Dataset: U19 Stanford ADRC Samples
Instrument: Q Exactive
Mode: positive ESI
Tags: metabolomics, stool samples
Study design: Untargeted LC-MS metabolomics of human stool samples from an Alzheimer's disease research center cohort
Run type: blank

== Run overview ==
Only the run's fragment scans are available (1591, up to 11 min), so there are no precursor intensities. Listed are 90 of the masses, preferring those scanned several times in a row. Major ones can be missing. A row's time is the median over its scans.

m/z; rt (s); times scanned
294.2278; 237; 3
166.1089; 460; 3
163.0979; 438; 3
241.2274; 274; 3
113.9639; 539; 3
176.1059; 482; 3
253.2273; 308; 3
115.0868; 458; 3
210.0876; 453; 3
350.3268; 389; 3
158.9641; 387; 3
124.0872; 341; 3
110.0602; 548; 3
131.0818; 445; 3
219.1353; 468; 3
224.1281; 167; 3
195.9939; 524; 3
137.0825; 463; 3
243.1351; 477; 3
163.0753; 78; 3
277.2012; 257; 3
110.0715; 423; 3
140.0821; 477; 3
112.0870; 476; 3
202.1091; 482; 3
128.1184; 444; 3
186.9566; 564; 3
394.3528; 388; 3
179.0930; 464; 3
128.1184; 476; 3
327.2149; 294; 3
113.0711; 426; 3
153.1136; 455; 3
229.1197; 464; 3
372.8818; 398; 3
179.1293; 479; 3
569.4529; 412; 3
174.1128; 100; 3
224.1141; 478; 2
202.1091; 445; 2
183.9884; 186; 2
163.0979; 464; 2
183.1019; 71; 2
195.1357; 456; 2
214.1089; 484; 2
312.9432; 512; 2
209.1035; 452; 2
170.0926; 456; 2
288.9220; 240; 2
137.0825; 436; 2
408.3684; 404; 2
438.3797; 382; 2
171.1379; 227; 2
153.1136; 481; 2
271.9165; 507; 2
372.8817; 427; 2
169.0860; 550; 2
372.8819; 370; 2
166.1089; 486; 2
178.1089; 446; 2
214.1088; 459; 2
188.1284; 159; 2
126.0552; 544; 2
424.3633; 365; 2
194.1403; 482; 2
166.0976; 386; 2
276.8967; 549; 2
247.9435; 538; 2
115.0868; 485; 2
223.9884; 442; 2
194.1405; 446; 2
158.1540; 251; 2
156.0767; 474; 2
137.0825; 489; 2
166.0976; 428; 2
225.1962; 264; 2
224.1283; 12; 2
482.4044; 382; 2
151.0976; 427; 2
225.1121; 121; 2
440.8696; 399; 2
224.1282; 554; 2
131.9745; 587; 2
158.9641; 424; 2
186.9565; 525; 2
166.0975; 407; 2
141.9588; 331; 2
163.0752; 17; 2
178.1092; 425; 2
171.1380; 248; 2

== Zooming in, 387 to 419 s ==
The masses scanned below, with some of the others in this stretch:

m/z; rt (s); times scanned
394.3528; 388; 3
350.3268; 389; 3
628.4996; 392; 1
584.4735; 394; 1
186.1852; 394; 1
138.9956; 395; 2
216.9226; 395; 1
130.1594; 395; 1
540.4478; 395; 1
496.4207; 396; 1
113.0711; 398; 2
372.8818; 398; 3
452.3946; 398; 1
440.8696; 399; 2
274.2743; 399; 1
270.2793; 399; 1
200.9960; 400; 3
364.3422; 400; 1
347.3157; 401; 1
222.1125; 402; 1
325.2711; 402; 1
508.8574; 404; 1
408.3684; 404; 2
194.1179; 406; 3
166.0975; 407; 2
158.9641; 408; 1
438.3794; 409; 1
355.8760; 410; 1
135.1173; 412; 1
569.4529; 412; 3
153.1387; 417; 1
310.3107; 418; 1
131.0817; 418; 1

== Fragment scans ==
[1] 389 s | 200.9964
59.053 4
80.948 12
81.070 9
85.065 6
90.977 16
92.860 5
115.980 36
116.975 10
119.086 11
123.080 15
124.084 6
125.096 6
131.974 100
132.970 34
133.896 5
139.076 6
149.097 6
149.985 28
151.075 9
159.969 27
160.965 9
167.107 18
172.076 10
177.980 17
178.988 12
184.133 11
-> Likely inorganic or metal-containing ion.

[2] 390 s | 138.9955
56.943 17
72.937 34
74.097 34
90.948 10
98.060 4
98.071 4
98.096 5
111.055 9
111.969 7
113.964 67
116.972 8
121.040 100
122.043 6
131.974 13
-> Likely inorganic or metal-containing ion.

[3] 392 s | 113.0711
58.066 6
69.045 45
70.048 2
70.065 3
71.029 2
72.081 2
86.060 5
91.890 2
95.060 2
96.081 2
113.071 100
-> Likely formula C5H8N2O ([M+H]+, ion C5H9N2O+).
Ranked candidates for C5H8N2O [M+H]+:
0.46 morpholine-4-carbonitrile, N#CN1CCOCC1
0.08 OCCn1ccnc1
0.03 2,3,7,7a-tetrahydroimidazo[5,1-b][1,3]oxazole, C1=NCC2OCCN12
0.43 other
Annotated peaks:
m/z 58.066 C3H8N+ (C2HNO lost)
m/z 69.045 C3H5N2+ (C2H4O lost)
m/z 70.065 C4H8N+ (HNCO lost)
m/z 86.060 C4H8NO+ (HCN lost)
m/z 95.060 C5H7N2+ (H2O lost)
m/z 113.071 precursor

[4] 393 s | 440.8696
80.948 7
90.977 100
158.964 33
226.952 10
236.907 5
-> Likely inorganic or metal-containing ion.

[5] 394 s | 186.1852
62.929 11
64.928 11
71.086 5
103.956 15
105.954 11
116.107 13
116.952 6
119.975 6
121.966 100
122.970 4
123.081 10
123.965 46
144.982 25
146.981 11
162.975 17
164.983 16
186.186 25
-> Best ion formula, uncertain: C11H24NO+. This spectrum alone may not be enough to confirm it. Some main peaks are unassigned, so the spectrum may be mixed.

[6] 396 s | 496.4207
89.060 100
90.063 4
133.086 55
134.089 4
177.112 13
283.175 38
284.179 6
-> Likely formula C26H54O7 ([M+NH4]+, ion C26H58NO7+). Class: Organooxygen compounds.
Annotated peaks:
m/z 283.175 C12H27O7+

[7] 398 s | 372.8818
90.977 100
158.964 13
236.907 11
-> Likely inorganic or metal-containing ion.

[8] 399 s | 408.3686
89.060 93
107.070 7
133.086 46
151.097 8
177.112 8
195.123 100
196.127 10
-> Tentatively 2-[2-[2-(2-tetradecoxyethoxy)ethoxy]ethoxy]ethanol, CCCCCCCCCCCCCCOCCOCCOCCOCCO or a related isomer (C22H46O5, [M+NH4]+). Class: Organooxygen compounds.
Annotated peaks:
m/z 107.070 C4H11O3+
m/z 151.097 C6H15O4+
m/z 195.123 C8H19O5+

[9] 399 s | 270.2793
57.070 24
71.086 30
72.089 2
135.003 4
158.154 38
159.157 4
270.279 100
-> Likely formula C17H35NO ([M+H]+, ion C17H36NO+).
Ranked candidates for C17H35NO [M+H]+:
0.28 N,N-bis(2-ethylhexyl)formamide, CCCCC(CC)CN(C=O)CC(CC)CCCC
0.06 N,N-dioctylformamide, CCCCCCCCN(C=O)CCCCCCCC
0.04 N-octylnonanamide, CCCCCCCCNC(=O)CCCCCCCC
0.62 other
Annotated peaks:
m/z 57.070 C4H9+
m/z 71.086 C5H11+ (C12H25NO lost)
m/z 158.154 C9H20NO+ (C8H16 lost)
m/z 270.279 precursor

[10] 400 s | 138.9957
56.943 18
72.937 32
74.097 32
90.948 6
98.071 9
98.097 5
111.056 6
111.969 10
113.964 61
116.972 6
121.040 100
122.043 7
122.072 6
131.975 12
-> Likely inorganic or metal-containing ion.

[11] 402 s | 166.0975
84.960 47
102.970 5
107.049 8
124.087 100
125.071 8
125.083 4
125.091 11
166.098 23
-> Likely formula C8H11N3O ([M+H]+, ion C8H12N3O+).
Ranked candidates for C8H11N3O [M+H]+:
0.08 N-(2,4-diaminophenyl)acetamide, CC(=O)Nc1ccc(N)cc1N
0.05 CC(=O)Nc1cnc(C)nc1C (in silico)
0.03 N-(2,5-dimethylpyrimidin-4-yl)acetamide, CC(=O)Nc1nc(C)ncc1C (in silico)
0.84 other
Annotated peaks:
m/z 107.049 C7H7O+ (CH5N3 lost)
m/z 124.087 C6H10N3+ (C2H2O lost)
m/z 125.071 C6H9N2O+ (C2H3N lost)
m/z 166.098 precursor

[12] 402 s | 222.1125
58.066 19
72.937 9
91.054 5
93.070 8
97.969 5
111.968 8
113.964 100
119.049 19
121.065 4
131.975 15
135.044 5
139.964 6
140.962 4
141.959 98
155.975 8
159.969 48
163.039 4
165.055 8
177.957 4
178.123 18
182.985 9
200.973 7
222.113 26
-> Best ion formula, uncertain: C12H16NO3+. Some main peaks are unassigned, so the spectrum may be mixed.

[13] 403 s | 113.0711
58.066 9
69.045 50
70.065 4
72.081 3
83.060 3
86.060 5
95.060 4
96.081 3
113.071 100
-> Likely formula C5H8N2O ([M+H]+, ion C5H9N2O+).
Ranked candidates for C5H8N2O [M+H]+:
0.25 OCCn1ccnc1
0.75 other
Annotated peaks:
m/z 58.066 C3H8N+ (C2HNO lost)
m/z 69.045 C3H5N2+ (C2H4O lost)
m/z 70.065 C4H8N+ (HNCO lost)
m/z 83.060 C4H7N2+ (CH2O lost)
m/z 86.060 C4H8NO+ (HCN lost)
m/z 95.060 C5H7N2+ (H2O lost)
m/z 113.071 precursor

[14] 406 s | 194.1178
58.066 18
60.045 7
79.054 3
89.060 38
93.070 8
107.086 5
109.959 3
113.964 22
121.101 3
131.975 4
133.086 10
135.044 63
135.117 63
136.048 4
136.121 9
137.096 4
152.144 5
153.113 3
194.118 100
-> Best ion formula, uncertain: C11H16NO2+.
Annotated peaks:
m/z 58.066 C3H8N+ (C8H8O2 lost)
m/z 60.045 C2H6NO+ (C9H10O lost)
m/z 79.054 C6H7+ (C5H9NO2 lost)
m/z 93.070 C7H9+ (C4H7NO2 lost)
m/z 107.086 C8H11+ (C3H5NO2 lost)
m/z 121.101 C9H13+ (C2H3NO2 lost)
m/z 135.044 C8H7O2+ (C3H9N lost)
m/z 135.117 C10H15+ (CHNO2 lost)
m/z 137.096 C9H13O+ (C2H3NO lost)
m/z 194.118 precursor

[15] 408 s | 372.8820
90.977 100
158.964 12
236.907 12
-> Likely inorganic or metal-containing ion.

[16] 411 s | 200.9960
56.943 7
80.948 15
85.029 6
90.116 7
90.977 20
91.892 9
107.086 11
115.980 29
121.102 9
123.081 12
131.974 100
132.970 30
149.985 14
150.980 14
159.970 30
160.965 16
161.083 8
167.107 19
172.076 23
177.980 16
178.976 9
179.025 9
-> Likely inorganic or metal-containing ion.

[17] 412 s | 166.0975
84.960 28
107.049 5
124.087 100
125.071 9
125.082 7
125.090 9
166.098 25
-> Likely formula C8H11N3O ([M+H]+, ion C8H12N3O+).
Ranked candidates for C8H11N3O [M+H]+:
0.08 N-(2,4-diaminophenyl)acetamide, CC(=O)Nc1ccc(N)cc1N
0.05 CC(=O)Nc1cnc(C)nc1C (in silico)
0.03 N-(2,5-dimethylpyrimidin-4-yl)acetamide, CC(=O)Nc1nc(C)ncc1C (in silico)
0.84 other
Annotated peaks:
m/z 107.049 C7H7O+ (CH5N3 lost)
m/z 124.087 C6H10N3+ (C2H2O lost)
m/z 125.071 C6H9N2O+ (C2H3N lost)
m/z 166.098 precursor

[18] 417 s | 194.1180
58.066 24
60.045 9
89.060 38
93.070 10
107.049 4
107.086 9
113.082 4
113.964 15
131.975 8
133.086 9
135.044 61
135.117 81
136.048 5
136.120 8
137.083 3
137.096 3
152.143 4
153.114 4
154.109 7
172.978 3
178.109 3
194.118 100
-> Best ion formula, uncertain: C11H16NO2+.
Annotated peaks:
m/z 58.066 C3H8N+ (C8H8O2 lost)
m/z 60.045 C2H6NO+ (C9H10O lost)
m/z 93.070 C7H9+ (C4H7NO2 lost)
m/z 107.049 C7H7O+ (C4H9NO lost)
m/z 107.086 C8H11+ (C3H5NO2 lost)
m/z 135.044 C8H7O2+ (C3H9N lost)
m/z 135.117 C10H15+ (CHNO2 lost)
m/z 137.096 C9H13O+ (C2H3NO lost)
m/z 194.118 precursor

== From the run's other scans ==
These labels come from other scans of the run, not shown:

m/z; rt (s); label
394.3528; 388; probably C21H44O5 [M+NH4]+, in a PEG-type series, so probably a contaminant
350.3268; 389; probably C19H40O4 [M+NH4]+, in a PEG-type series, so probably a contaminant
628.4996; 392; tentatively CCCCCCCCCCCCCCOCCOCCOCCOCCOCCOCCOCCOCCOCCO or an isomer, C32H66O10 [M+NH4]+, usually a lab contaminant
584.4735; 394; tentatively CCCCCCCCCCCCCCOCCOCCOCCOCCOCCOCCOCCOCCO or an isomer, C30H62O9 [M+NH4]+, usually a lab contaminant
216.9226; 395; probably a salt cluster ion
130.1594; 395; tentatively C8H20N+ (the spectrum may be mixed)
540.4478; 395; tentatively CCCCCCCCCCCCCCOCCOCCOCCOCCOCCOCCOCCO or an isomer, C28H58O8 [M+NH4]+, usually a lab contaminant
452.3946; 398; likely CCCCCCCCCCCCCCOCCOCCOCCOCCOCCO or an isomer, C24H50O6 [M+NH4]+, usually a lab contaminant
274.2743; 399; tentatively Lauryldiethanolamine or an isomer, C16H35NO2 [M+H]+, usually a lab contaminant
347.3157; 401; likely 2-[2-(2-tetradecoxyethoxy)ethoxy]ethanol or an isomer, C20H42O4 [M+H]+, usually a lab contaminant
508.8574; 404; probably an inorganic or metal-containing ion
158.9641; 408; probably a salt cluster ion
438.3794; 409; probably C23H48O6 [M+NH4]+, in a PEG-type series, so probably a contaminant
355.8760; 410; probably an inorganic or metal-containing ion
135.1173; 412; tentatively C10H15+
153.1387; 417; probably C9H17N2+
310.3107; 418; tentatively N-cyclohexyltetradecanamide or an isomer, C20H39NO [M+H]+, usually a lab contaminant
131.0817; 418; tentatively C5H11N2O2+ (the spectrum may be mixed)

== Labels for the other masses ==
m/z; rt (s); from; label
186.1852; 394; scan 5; tentatively C11H24NO+ (the spectrum may be mixed)
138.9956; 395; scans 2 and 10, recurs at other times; probably an inorganic or metal-containing ion (perhaps background, or a peak's tail)
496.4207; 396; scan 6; probably C26H54O7 [M+NH4]+, in a PEG-type series, so probably a contaminant
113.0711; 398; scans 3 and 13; probably C5H8N2O [M+H]+
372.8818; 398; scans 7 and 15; probably an inorganic or metal-containing ion
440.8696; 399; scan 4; probably an inorganic or metal-containing ion
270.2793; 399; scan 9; probably C17H35NO [M+H]+
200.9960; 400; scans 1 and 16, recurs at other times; probably an inorganic or metal-containing ion (perhaps background, or a peak's tail)
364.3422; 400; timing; probably [M+NH4]+ of the molecule that gives 347.3157 (likely 2-[2-(2-tetradecoxyethoxy)ethoxy]ethanol or an isomer), usually a lab contaminant
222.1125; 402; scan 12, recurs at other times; tentatively C12H16NO3+ (the spectrum may be mixed) (perhaps background, or a peak's tail)
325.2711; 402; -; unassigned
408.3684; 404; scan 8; tentatively 2-[2-[2-(2-tetradecoxyethoxy)ethoxy]ethoxy]ethanol or an isomer, C22H46O5 [M+NH4]+, usually a lab contaminant
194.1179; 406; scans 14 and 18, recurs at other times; tentatively C11H16NO2+ (perhaps background, or a peak's tail)
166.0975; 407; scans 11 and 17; probably C8H11N3O [M+H]+
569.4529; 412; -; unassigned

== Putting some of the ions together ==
- At 401 s, 2 masses probably come from one molecule, likely 2-[2-(2-tetradecoxyethoxy)ethoxy]ethanol or an isomer (C20H42O4), usually a lab contaminant: 347.3157 [M+H]+ and 364.3422 [M+NH4]+.